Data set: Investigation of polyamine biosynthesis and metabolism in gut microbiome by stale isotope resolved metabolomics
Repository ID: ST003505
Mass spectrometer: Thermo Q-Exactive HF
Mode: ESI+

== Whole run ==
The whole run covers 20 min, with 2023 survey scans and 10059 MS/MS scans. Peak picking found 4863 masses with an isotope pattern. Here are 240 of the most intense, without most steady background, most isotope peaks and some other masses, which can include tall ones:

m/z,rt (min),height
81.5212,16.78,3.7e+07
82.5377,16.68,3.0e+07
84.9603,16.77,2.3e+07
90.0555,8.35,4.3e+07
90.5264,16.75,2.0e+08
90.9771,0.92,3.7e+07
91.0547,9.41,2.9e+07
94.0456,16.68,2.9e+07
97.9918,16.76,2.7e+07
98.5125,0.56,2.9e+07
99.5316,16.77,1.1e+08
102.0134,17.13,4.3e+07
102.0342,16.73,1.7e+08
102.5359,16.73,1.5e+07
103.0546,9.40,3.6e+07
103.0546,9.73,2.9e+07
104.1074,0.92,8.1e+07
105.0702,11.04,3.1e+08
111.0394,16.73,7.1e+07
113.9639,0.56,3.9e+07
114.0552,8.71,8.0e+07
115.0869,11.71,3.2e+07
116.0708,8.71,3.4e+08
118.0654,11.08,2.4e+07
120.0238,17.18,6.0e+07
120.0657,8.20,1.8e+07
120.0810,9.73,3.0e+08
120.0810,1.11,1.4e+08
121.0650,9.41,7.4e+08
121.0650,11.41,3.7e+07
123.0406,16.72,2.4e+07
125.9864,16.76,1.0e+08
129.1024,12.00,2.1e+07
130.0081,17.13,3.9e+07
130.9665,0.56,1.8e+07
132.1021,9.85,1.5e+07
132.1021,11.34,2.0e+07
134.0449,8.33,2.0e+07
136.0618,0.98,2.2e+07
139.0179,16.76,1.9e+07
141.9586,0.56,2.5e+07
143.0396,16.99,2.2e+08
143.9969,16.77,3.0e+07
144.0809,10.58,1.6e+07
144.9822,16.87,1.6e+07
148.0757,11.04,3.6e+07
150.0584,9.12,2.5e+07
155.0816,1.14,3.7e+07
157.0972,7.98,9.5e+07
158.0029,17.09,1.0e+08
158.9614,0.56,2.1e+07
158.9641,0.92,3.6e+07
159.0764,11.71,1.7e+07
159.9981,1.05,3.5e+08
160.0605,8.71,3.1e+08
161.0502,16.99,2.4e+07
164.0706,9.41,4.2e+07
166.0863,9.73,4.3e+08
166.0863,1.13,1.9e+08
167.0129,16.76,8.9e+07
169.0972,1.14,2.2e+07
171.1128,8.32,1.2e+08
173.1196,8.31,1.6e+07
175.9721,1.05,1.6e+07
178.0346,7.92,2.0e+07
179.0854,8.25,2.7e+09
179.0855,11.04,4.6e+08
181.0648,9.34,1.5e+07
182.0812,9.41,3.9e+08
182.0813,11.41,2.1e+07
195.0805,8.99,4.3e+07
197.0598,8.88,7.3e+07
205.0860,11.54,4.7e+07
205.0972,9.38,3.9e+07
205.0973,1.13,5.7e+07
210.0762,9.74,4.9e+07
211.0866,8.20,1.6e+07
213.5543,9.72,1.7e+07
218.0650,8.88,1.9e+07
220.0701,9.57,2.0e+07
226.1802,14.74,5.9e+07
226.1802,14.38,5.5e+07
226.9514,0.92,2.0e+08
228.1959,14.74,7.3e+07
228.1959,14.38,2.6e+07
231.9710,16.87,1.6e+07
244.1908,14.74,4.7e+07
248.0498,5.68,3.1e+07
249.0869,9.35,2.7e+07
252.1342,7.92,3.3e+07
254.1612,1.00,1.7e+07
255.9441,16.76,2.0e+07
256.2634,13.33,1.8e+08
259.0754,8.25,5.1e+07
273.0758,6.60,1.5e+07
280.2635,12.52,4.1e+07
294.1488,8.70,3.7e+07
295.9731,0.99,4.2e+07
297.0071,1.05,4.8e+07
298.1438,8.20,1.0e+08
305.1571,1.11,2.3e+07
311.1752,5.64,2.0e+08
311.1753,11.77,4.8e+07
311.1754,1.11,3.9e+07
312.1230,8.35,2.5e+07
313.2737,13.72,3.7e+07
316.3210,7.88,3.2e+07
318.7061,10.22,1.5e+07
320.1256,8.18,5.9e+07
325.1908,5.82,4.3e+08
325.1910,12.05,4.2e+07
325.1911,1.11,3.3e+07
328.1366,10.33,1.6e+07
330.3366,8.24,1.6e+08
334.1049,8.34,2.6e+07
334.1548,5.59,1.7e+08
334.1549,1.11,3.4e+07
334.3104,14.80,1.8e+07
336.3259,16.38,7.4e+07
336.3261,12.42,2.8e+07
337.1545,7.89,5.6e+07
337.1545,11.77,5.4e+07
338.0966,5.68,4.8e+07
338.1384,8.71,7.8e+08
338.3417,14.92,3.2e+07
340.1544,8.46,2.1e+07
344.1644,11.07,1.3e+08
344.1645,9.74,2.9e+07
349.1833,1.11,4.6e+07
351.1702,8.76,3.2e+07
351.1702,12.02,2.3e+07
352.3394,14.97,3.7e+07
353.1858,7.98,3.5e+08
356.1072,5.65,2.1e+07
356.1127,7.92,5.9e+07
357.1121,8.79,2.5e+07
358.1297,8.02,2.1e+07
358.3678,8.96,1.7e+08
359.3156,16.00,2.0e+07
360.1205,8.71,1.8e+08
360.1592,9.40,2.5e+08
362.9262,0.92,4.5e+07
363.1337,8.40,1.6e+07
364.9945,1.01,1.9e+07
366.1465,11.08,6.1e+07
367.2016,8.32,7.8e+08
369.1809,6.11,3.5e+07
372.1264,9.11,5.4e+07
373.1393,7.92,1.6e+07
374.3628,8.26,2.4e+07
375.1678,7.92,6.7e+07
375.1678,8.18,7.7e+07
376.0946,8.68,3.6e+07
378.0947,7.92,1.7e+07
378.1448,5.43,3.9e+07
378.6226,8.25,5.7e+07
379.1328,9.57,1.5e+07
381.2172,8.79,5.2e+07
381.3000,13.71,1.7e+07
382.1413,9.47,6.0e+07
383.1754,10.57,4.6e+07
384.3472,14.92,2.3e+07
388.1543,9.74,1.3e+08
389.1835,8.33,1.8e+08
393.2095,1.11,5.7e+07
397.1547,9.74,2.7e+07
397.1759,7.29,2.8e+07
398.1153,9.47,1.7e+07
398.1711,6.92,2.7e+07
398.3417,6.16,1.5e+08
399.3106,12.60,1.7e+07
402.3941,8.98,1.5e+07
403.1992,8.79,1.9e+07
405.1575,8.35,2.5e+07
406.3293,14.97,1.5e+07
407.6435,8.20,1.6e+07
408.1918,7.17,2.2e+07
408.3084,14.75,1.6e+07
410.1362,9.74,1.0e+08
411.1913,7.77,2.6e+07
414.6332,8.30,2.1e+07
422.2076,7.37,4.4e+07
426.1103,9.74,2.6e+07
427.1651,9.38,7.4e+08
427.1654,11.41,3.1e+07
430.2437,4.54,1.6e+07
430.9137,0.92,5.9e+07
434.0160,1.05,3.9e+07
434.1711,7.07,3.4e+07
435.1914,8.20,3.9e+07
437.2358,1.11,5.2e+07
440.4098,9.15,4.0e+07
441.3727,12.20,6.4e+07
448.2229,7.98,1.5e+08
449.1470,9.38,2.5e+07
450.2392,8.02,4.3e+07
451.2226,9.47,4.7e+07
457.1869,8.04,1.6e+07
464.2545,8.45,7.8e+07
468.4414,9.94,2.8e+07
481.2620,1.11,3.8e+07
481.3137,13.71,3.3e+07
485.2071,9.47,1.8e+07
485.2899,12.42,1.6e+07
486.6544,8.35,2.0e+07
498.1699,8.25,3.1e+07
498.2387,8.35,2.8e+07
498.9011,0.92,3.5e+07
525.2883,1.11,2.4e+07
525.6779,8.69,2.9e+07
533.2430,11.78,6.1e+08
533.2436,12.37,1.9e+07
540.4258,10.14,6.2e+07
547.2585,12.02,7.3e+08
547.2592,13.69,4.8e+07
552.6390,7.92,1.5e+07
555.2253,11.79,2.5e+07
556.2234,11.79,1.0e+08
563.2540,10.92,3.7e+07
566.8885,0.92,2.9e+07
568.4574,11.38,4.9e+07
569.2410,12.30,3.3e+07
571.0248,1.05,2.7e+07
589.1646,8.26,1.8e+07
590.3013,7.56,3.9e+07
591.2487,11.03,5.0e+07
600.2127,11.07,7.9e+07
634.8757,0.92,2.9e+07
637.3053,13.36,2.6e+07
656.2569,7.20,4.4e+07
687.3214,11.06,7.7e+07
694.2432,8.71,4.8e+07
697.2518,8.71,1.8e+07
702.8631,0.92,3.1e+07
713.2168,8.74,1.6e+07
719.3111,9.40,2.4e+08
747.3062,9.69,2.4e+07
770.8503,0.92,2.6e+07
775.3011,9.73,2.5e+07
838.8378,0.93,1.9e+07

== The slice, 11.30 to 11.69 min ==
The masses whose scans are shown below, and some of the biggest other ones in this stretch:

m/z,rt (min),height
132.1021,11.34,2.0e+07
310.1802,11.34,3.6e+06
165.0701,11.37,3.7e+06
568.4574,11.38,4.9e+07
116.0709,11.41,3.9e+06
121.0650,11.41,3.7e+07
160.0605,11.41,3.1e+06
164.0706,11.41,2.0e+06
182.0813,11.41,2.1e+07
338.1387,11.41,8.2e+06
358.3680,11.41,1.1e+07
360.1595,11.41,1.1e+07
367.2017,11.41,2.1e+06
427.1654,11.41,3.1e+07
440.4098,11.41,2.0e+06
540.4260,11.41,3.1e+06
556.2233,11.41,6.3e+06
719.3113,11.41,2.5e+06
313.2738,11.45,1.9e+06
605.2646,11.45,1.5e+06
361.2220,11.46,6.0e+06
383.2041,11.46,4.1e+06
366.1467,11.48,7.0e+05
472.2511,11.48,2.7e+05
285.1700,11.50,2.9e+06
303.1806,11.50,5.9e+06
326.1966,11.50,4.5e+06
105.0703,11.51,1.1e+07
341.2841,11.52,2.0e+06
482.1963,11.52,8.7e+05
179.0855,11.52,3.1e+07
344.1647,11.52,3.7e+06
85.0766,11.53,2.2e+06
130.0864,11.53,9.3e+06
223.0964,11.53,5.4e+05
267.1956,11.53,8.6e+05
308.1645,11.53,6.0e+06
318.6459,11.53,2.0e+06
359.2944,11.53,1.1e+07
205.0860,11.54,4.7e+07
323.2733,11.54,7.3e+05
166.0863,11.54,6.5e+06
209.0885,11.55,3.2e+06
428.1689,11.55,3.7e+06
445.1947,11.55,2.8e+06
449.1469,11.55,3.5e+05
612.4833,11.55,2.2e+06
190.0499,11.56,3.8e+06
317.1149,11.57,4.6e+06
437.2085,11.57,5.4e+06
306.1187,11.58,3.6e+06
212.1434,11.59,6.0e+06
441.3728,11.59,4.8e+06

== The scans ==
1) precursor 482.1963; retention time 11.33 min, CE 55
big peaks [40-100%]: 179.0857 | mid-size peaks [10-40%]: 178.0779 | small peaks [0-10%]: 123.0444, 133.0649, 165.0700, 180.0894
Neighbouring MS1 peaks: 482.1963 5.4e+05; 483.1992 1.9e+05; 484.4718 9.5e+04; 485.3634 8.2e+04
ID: Best formula C30H27NO5 as [M+H]+; not identified further.
Peak assignments:
123.0444 = C7H7O2+
178.0779 = C14H10+•
179.0857 = C14H11+

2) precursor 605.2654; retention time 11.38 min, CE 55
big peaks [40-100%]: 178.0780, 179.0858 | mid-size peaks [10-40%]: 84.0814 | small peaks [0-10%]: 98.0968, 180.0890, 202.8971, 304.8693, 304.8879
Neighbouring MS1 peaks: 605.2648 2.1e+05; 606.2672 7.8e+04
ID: [M+H]+ of C37H36N2O6; a weak lead is CN(C(=O)OCC1c2ccccc2-c2ccccc21)C(CCCCNC(=O)OCC1c2ccccc2-c2ccccc21)C(=O)O or something close to it. (p = 0.51). Likely class: Fluorenes.
Structure candidates for C37H36N2O6 [M+H]+, most likely first:
CN(C(=O)OCC1c2ccccc2-c2ccccc21)C(CCCCNC(=O)OCC1c2ccccc2-c2ccccc21)C(=O)O 0.41
CN(CCCCC(NC(=O)OCC1c2ccccc2-c2ccccc21)C(=O)O)C(=O)OCC1c2ccccc2-c2ccccc21 (in silico) 0.04
not listed 0.55
Peak assignments:
84.0814 = C5H10N+
98.0968 = C6H12N+
178.0780 = C14H10+•
179.0858 = C14H11+

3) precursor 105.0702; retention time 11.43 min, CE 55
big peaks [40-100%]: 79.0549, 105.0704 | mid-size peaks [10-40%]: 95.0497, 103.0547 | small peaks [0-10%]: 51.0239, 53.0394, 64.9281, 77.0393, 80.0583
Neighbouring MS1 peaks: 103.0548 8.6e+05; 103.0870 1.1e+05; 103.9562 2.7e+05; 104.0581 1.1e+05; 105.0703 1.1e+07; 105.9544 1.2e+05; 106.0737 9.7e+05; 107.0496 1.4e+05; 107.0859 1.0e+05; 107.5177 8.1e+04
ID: Composition C8H9+; not identified further.

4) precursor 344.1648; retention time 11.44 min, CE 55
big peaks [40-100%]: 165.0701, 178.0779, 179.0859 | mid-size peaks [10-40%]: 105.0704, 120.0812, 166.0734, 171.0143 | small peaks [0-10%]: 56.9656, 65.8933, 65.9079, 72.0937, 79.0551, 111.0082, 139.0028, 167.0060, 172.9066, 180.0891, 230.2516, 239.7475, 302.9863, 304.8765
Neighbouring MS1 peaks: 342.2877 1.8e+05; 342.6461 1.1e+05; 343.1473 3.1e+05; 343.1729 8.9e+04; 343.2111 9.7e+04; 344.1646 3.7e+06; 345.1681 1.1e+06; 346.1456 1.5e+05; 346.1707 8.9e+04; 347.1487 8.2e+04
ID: Ion C23H22NO2+, likely [M+H]+ of C23H21NO2; structure open. (p = 0.75).
Peak assignments:
105.0704 = C8H9+
120.0812 = C8H10N+
165.0701 = C13H9+ (C10H13NO2 lost)
178.0779 = C14H10+•
179.0859 = C14H11+ (C9H11NO2 lost)

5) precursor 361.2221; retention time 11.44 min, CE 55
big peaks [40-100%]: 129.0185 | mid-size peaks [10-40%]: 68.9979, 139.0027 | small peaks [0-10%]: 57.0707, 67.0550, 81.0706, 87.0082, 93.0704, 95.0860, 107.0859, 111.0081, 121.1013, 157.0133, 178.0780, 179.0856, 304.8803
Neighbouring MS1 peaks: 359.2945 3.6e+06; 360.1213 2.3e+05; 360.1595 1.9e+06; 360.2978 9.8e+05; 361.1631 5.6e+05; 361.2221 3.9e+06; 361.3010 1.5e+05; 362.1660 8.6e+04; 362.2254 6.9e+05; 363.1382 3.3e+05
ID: Likely Tributyl citrate, CCCCOC(=O)CC(O)(CC(=O)OCCCC)C(=O)OCCCC or a close isomer (C18H32O7, [M+H]+). (p = 0.81). Likely class: Carboxylic acids and derivatives.
Structure candidates for C18H32O7 [M+H]+, most likely first:
Tributyl citrate, CCCCOC(=O)CC(O)(CC(=O)OCCCC)C(=O)OCCCC 0.37
dibutyl 2-(1-butylperoxyethenyl)-2-hydroxybutanedioate, C=C(OOCCCC)C(O)(CC(=O)OCCCC)C(=O)OCCCC 0.08
tris(2-methylpropyl) 2-hydroxypropane-1,2,3-tricarboxylate, CC(C)COC(=O)CC(O)(CC(=O)OCC(C)C)C(=O)OCC(C)C 0.04
not listed 0.51
Peak assignments:
57.0707 = C4H9+
68.9979 = C3HO2+
111.0081 = C5H3O3+
129.0185 = C5H5O4+

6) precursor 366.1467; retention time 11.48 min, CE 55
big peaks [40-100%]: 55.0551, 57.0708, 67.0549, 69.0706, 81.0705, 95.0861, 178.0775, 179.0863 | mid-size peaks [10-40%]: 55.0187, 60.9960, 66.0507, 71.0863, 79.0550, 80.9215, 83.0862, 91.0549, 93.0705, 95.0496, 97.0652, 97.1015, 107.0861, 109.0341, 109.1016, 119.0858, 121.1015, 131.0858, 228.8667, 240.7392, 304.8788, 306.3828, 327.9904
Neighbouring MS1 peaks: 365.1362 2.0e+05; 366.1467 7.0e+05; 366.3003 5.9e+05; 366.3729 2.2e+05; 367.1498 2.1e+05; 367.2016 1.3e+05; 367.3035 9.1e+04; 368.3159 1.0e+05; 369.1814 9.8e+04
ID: Ion C23H21NNaO2+, likely [M+Na]+ of C23H21NO2; structure open. This ion alone may not settle the call. (p = 0.71) The spectrum may be mixed.
Peak assignments:
55.0187 = C3H3O+
55.0551 = C4H7+
57.0708 = C4H9+
67.0549 = C5H7+
69.0706 = C5H9+
71.0863 = C5H11+
79.0550 = C6H7+
81.0705 = C6H9+
83.0862 = C6H11+
91.0549 = C7H7+
93.0705 = C7H9+
95.0496 = C6H7O+
95.0861 = C7H11+
97.0652 = C6H9O+
97.1015 = C7H13+
107.0861 = C8H11+
109.1016 = C8H13+
119.0858 = C9H11+
121.1015 = C9H13+
131.0858 = C10H11+
178.0775 = C14H10+•
179.0863 = C14H11+ (C9H10NNaO2 lost)

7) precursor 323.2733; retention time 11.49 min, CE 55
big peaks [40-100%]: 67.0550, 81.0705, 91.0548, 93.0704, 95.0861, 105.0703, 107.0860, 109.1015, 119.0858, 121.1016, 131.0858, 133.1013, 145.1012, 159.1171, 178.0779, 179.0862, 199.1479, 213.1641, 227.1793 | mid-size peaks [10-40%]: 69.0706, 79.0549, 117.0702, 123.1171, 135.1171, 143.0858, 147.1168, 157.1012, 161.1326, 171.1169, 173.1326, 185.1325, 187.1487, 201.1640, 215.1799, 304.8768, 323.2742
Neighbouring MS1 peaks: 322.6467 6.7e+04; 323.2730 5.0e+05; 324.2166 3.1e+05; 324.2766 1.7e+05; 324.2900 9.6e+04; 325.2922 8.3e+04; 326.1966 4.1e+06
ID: Tentative composition C24H35+. This ion alone may not settle the call. (p = 0.89).
Peak assignments:
67.0550 = C5H7+
69.0706 = C5H9+
79.0549 = C6H7+
81.0705 = C6H9+
91.0548 = C7H7+
93.0704 = C7H9+
95.0861 = C7H11+
105.0703 = C8H9+
107.0860 = C8H11+
109.1015 = C8H13+
117.0702 = C9H9+
119.0858 = C9H11+
121.1016 = C9H13+
123.1171 = C9H15+
131.0858 = C10H11+ (C14H24 lost)
133.1013 = C10H13+ (C14H22 lost)
135.1171 = C10H15+ (C14H20 lost)
143.0858 = C11H11+ (C13H24 lost)
145.1012 = C11H13+ (C13H22 lost)
147.1168 = C11H15+ (C13H20 lost)
157.1012 = C12H13+ (C12H22 lost)
159.1171 = C12H15+ (C12H20 lost)
161.1326 = C12H17+ (C12H18 lost)
171.1169 = C13H15+ (C11H20 lost)
173.1326 = C13H17+ (C11H18 lost)
185.1325 = C14H17+ (C10H18 lost)
187.1487 = C14H19+ (C10H16 lost)
199.1479 = C15H19+ (C9H16 lost)
201.1640 = C15H21+ (C9H14 lost)
213.1641 = C16H21+ (C8H14 lost)
215.1799 = C16H23+ (C8H12 lost)
227.1793 = C17H23+ (C7H12 lost)
323.2742 = C24H35+ precursor

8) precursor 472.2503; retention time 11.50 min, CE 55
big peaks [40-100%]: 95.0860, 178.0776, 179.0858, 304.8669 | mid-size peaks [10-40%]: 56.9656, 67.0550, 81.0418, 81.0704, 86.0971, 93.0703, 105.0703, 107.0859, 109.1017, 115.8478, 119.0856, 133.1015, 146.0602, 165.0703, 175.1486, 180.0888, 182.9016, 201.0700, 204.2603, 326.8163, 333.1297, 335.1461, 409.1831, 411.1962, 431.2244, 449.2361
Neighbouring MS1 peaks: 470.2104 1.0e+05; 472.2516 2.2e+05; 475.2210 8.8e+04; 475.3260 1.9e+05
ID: Fragments with one fitting formula: 146.0602 C9H8NO+, 133.1015 C10H13+, 119.0856 C9H11+, 109.1017 C8H13+, 107.0859 C8H11+, 105.0703 C8H9+, 95.0860 C7H11+, 93.0703 C7H9+, 86.0971 C5H12N+, 81.0704 C6H9+.

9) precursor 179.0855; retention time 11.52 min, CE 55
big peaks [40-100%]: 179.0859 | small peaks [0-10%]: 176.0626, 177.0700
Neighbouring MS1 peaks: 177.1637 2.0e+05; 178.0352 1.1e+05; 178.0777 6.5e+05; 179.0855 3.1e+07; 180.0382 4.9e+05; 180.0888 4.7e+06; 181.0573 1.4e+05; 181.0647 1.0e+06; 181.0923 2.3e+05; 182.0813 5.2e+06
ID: Composition C14H11+; not identified further.

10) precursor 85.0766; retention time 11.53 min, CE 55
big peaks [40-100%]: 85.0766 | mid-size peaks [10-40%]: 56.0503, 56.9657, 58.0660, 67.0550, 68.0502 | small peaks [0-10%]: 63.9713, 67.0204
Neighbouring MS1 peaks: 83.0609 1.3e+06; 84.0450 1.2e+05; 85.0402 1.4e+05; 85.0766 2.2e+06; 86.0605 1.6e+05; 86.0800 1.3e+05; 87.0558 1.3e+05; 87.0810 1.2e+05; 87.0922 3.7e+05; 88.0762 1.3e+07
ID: Ion C4H9N2+, likely [M+H]+ of C4H8N2; structure open. (p = 0.79).
Structure candidates for C4H8N2 [M+H]+, most likely first:
Dimethylaminoacetonitrile, CN(C)CC#N 0.22
2-methyl-4,5-dihydro-1H-imidazole, CC1=NCCN1 0.06
not listed 0.72
Peak assignments:
56.0503 = C3H6N+ (CH3N lost)
58.0660 = C3H8N+ (HCN lost)
68.0502 = C4H6N+ (NH3 lost)
85.0766 = C4H9N2+ precursor

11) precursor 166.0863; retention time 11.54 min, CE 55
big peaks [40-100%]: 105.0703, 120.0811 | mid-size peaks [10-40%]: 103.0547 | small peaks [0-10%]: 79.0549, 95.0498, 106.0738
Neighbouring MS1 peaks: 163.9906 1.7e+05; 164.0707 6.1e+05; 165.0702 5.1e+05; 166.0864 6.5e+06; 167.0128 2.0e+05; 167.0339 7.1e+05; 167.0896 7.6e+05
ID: Ion C9H12NO2+, likely [M+H]+ of C9H11NO2; structure open. (p = 0.98).
Structure candidates for C9H11NO2 [M+H]+, most likely first:
N-hydroxy-N-(2-phenylethyl)formamide, O=CN(O)CCc1ccccc1 0.19
not listed 0.81
Peak assignments:
79.0549 = C6H7+ (C3H5NO2 lost)
103.0547 = C8H7+ (CH5NO2 lost)
105.0703 = C8H9+ (CH3NO2 lost)
120.0811 = C8H10N+ (CH2O2 lost)

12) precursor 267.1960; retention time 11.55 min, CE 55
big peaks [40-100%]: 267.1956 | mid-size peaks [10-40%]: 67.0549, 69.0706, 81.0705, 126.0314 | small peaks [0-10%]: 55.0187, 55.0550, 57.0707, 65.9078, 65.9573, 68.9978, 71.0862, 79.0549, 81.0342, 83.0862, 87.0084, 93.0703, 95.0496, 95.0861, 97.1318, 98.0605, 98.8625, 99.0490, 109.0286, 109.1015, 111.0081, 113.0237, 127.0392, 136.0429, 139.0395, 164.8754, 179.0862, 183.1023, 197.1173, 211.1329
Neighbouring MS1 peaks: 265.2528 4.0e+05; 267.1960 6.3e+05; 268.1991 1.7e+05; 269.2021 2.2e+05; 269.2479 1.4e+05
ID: [M+H]+ of C16H26O3; a weak lead is 4-hydroxy-6-undecylpyran-2-one, CCCCCCCCCCCc1cc(O)cc(=O)o1 or something close to it. (p = 0.51). Likely class: Pyrans.
Structure candidates for C16H26O3 [M+H]+, most likely first:
4-hydroxy-6-undecylpyran-2-one, CCCCCCCCCCCc1cc(O)cc(=O)o1 0.35
4-hydroxy-6-(2-methyldecyl)-pyran-2-one, CCCCCCCCC(C)Cc1cc(O)cc(=O)o1 0.04
not listed 0.61
Peak assignments:
55.0187 = C3H3O+
55.0550 = C4H7+
57.0707 = C4H9+
67.0549 = C5H7+
68.9978 = C3HO2+ (C13H26O lost)
69.0706 = C5H9+ (C11H18O3 lost)
71.0862 = C5H11+ (C11H16O3 lost)
79.0549 = C6H7+ (C10H20O3 lost)
81.0342 = C5H5O+ (C11H22O2 lost)
81.0705 = C6H9+ (C10H18O3 lost)
83.0862 = C6H11+ (C10H16O3 lost)
87.0084 = C3H3O3+ (C13H24 lost)
93.0703 = C7H9+ (C9H18O3 lost)
95.0496 = C6H7O+ (C10H20O2 lost)
95.0861 = C7H11+ (C9H16O3 lost)
109.0286 = C6H5O2+ (C10H22O lost)
109.1015 = C8H13+ (C8H14O3 lost)
111.0081 = C5H3O3+ (C11H24 lost)
113.0237 = C5H5O3+ (C11H22 lost)
126.0314 = C6H6O3+•
127.0392 = C6H7O3+ (C10H20 lost)
139.0395 = C7H7O3+ (C9H20 lost)
183.1023 = C10H15O3+ (C6H12 lost)
197.1173 = C11H17O3+ (C5H10 lost)
211.1329 = C12H19O3+ (C4H8 lost)
267.1956 = C16H27O3+ precursor

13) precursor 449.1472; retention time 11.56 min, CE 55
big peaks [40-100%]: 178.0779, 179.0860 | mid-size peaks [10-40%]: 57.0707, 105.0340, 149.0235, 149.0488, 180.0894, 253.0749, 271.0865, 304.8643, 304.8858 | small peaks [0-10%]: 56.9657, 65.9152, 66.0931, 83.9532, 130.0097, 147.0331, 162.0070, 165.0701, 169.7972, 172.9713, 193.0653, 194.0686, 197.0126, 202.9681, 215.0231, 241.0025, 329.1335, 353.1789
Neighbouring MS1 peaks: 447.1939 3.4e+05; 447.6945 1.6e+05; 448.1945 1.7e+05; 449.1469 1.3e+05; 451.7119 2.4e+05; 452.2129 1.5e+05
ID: Likely O=C(NC(Cc1c[nH]c2ccccc12)C(=O)O)OCC1c2ccccc2-c2ccccc21 (C26H22N2O4, [M+Na]+). (p = 0.84). Likely class: Fluorenes. This ion alone may not settle the call.
Peak assignments:
57.0707 = C4H9+
105.0340 = C7H5O+
149.0235 = C8H5O3+
165.0701 = C13H9+
178.0779 = C14H10+•
179.0860 = C14H11+
193.0653 = C14H9O+
253.0749 = C16H10N2Na+ (C10H12O4 lost)

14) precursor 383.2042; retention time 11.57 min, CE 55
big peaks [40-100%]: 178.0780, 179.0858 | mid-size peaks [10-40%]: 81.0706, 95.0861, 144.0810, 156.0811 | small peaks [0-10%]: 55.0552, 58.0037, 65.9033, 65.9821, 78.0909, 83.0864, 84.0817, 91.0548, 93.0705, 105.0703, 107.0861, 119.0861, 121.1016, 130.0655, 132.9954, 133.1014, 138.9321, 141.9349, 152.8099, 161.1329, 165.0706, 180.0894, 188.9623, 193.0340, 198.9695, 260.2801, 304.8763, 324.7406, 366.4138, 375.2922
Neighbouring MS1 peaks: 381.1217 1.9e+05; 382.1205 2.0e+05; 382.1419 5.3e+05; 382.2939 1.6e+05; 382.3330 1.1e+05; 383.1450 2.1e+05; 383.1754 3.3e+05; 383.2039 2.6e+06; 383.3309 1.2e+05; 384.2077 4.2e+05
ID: Comes out with scan 5, and the two masses fit one molecule, C18H32O7, as [M+H]+ there and [M+Na]+ here. [M+Na]+ of C18H32O7; best candidate, uncertain: Tributyl citrate, CCCCOC(=O)CC(O)(CC(=O)OCCCC)C(=O)OCCCC. (p = 0.69). Likely class: Carboxylic acids and derivatives. This ion alone may not settle the call.
Peak assignments:
55.0552 = C4H7+
81.0706 = C6H9+
83.0864 = C6H11+
91.0548 = C7H7+
93.0705 = C7H9+
95.0861 = C7H11+
105.0703 = C8H9+
107.0861 = C8H11+
119.0861 = C9H11+
121.1016 = C9H13+
133.1014 = C10H13+
161.1329 = C12H17+
165.0706 = C13H9+
178.0780 = C14H10+•
179.0858 = C14H11+

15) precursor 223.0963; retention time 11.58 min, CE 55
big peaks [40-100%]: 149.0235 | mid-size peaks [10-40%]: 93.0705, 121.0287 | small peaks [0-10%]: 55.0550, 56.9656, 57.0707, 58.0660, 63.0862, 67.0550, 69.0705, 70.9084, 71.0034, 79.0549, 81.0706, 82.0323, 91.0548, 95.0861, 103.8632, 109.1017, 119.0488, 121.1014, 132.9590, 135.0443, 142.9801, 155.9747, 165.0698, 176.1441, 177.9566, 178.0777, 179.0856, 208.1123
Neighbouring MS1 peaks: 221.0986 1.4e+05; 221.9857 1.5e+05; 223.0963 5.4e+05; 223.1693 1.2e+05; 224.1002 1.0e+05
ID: Composition C12H15O4+; not identified further. (p = 0.98).
Structure candidates for C12H14O4 [M+H]+, most likely first:
Diethyl phthalate, CCOC(=O)c1ccccc1C(=O)OCC 0.10
Monobutyl phthalate, CCCCOC(=O)c1ccccc1C(=O)O 0.09
not listed 0.81
Peak assignments:
57.0707 = C4H9+ (C8H6O4 lost)
69.0705 = C5H9+ (C7H6O4 lost)
79.0549 = C6H7+ (C6H8O4 lost)
81.0706 = C6H9+ (C6H6O4 lost)
91.0548 = C7H7+ (C5H8O4 lost)
93.0705 = C7H9+ (C5H6O4 lost)
95.0861 = C7H11+ (C5H4O4 lost)
121.0287 = C7H5O2+ (C5H10O2 lost)
135.0443 = C8H7O2+ (C4H8O2 lost)
149.0235 = C8H5O3+ (C4H10O lost)

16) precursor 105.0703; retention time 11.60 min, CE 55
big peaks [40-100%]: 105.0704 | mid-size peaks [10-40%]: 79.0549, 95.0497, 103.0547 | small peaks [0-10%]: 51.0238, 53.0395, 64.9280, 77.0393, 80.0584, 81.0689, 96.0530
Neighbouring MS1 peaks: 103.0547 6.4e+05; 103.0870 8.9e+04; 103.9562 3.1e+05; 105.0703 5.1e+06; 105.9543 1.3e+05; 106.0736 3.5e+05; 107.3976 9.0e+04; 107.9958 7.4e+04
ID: Composition C8H9+; not identified further.

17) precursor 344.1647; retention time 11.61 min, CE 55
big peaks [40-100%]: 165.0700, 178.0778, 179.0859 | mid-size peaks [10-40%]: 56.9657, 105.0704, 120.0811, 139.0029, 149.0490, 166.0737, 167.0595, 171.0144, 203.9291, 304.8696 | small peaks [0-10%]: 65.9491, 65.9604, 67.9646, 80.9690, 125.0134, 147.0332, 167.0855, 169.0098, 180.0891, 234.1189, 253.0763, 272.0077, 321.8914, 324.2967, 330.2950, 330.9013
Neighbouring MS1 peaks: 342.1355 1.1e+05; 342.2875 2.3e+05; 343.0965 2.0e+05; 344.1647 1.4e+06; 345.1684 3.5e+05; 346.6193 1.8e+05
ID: Fragments with one fitting formula: 120.0811 C8H10N+, 105.0704 C8H9+.

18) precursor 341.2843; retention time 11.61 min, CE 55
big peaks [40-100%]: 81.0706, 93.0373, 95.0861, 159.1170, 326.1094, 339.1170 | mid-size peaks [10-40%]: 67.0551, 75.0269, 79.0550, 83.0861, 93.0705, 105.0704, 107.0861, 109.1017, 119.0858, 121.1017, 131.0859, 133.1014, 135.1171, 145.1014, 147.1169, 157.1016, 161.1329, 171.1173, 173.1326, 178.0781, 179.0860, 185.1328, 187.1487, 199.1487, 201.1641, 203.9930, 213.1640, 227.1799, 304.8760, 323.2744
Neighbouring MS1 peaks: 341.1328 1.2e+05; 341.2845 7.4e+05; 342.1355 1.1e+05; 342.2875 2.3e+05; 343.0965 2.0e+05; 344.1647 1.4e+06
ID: Composition C24H37O+; not identified further. (p = 0.96).
Structure candidates for C24H36O [M+H]+, most likely first:
C#CCC(C)C1CCC2C3CC=C4CC(O)CCC4(C)C3CCC12C 0.11
not listed 0.89
Peak assignments:
67.0551 = C5H7+
79.0550 = C6H7+
81.0706 = C6H9+
83.0861 = C6H11+
93.0705 = C7H9+
95.0861 = C7H11+
105.0704 = C8H9+
107.0861 = C8H11+
109.1017 = C8H13+
119.0858 = C9H11+
121.1017 = C9H13+
131.0859 = C10H11+
133.1014 = C10H13+
135.1171 = C10H15+
145.1014 = C11H13+ (C13H24O lost)
147.1169 = C11H15+ (C13H22O lost)
157.1016 = C12H13+ (C12H24O lost)
159.1170 = C12H15+ (C12H22O lost)
161.1329 = C12H17+ (C12H20O lost)
171.1173 = C13H15+ (C11H22O lost)
173.1326 = C13H17+ (C11H20O lost)
185.1328 = C14H17+ (C10H20O lost)
187.1487 = C14H19+ (C10H18O lost)
199.1487 = C15H19+ (C9H18O lost)
201.1641 = C15H21+ (C9H16O lost)
213.1640 = C16H21+ (C8H16O lost)
227.1799 = C17H23+ (C7H14O lost)
323.2744 = C24H35+ (H2O lost)

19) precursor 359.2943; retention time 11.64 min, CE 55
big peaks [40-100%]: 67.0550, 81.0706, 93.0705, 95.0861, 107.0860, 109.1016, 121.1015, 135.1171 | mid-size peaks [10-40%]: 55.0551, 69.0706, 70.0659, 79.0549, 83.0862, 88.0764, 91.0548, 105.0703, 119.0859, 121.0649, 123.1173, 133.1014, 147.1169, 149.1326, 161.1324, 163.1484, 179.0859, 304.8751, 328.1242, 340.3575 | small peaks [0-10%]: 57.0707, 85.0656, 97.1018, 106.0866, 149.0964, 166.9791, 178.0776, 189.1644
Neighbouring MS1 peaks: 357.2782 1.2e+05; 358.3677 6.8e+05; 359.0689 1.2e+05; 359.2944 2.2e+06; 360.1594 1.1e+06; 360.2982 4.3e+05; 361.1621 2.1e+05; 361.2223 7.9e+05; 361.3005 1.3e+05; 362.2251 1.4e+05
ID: Precursor ion composition C24H39O2+; no structure assigned.
Peak assignments:
55.0551 = C4H7+
57.0707 = C4H9+
67.0550 = C5H7+
69.0706 = C5H9+
79.0549 = C6H7+
81.0706 = C6H9+
83.0862 = C6H11+
85.0656 = C5H9O+
91.0548 = C7H7+
93.0705 = C7H9+
95.0861 = C7H11+
97.1018 = C7H13+
105.0703 = C8H9+
107.0860 = C8H11+
109.1016 = C8H13+
119.0859 = C9H11+
121.0649 = C8H9O+
121.1015 = C9H13+
123.1173 = C9H15+
133.1014 = C10H13+
135.1171 = C10H15+
147.1169 = C11H15+
149.0964 = C10H13O+
149.1326 = C11H17+
161.1324 = C12H17+ (C12H22O2 lost)
163.1484 = C12H19+ (C12H20O2 lost)
189.1644 = C14H21+ (C10H18O2 lost)

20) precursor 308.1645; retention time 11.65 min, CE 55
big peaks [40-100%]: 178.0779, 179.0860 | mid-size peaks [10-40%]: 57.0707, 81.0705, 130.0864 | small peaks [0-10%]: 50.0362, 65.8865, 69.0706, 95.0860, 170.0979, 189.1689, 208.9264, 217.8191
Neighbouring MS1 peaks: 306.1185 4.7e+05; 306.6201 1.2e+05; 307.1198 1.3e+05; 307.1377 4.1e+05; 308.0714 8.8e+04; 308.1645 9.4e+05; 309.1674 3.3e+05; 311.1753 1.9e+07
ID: Ion C20H22NO2+, likely [M+H]+ of C20H21NO2; structure open. (p = 0.86). Likely class: Fluorenes.
Structure candidates for C20H21NO2 [M+H]+, most likely first:
9H-fluoren-9-ylmethyl 2-methylpyrrolidine-1-carboxylate, CC1CCCN1C(=O)OCC1c2ccccc2-c2ccccc21 0.05
9H-fluoren-9-ylmethyl piperidine-1-carboxylate, O=C(OCC1c2ccccc2-c2ccccc21)N1CCCCC1 0.05
not listed 0.90
Peak assignments:
57.0707 = C4H9+
69.0706 = C5H9+
81.0705 = C6H9+
95.0860 = C7H11+
130.0864 = C6H12NO2+ (C14H10 lost)
170.0979 = C12H12N+ (C8H10O2 lost)
178.0779 = C14H10+•
179.0860 = C14H11+ (C6H11NO2 lost)

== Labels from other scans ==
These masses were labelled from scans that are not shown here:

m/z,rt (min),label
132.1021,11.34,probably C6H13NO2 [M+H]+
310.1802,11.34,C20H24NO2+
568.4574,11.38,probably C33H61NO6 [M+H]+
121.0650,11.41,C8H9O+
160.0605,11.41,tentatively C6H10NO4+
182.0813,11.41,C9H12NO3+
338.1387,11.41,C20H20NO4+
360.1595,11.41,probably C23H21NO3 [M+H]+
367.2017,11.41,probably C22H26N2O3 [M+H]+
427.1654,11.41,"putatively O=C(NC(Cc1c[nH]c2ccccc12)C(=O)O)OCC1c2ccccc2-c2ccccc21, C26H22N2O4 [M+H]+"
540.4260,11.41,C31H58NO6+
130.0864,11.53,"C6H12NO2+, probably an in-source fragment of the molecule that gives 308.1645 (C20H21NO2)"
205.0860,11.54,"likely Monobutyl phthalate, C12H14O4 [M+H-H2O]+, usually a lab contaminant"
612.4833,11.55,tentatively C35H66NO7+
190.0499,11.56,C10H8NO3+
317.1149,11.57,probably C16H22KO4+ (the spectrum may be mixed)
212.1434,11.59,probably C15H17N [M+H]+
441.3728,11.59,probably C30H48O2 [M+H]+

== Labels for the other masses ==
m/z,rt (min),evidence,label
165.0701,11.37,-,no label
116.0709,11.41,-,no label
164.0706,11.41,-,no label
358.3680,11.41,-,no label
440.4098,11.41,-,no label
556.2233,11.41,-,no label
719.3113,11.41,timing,probably [2M+H]+ of the molecule that gives 360.1595 (C23H21NO3)
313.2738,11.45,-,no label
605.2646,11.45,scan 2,"tentatively CN(C(=O)OCC1c2ccccc2-c2ccccc21)C(CCCCNC(=O)OCC1c2ccccc2-c2ccccc21)C(=O)O or an isomer, C37H36N2O6 [M+H]+"
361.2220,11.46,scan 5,"likely Tributyl citrate or an isomer, C18H32O7 [M+H]+, usually a lab contaminant"
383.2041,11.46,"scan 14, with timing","probably [M+Na]+ of the molecule that gives 361.2220 (likely Tributyl citrate or an isomer), usually a lab contaminant"
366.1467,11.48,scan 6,probably C23H21NO2 [M+Na]+ (the spectrum may be mixed)
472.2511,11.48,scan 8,no label
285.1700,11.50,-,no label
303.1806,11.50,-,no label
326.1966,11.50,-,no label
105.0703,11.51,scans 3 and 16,probably C8H9+
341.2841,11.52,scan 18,C24H37O+
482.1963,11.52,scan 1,probably C30H27NO5 [M+H]+
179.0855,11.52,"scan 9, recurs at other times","probably C14H11+ (perhaps background, or a peak's tail)"
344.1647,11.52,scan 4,probably C23H21NO2 [M+H]+
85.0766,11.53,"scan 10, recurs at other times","probably C4H8N2 [M+H]+ (perhaps background, or a peak's tail)"
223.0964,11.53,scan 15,C12H15O4+
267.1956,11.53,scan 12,"tentatively 4-hydroxy-6-undecylpyran-2-one or an isomer, C16H26O3 [M+H]+"
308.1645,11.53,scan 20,probably C20H21NO2 [M+H]+
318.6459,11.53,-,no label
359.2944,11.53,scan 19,C24H39O2+
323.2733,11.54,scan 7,tentatively C24H35+
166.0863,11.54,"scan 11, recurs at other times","probably C9H11NO2 [M+H]+ (perhaps background, or a peak's tail)"
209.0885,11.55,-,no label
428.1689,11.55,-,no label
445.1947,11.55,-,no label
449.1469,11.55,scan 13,"likely O=C(NC(Cc1c[nH]c2ccccc12)C(=O)O)OCC1c2ccccc2-c2ccccc21, C26H22N2O4 [M+Na]+"
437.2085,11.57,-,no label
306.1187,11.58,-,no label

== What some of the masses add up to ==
- At 11.41 min, 2 masses probably come from one molecule, C23H21NO3: 360.1595 [M+H]+ and 719.3113 [2M+H]+.
- At 11.46 min, 2 masses probably come from one molecule, likely Tributyl citrate or an isomer (C18H32O7), usually a lab contaminant: 361.2220 [M+H]+ and 383.2041 [M+Na]+.
- At 11.53 min, 2 masses probably come from one molecule, C20H21NO2: 308.1645 [M+H]+ and 130.0864 fragment.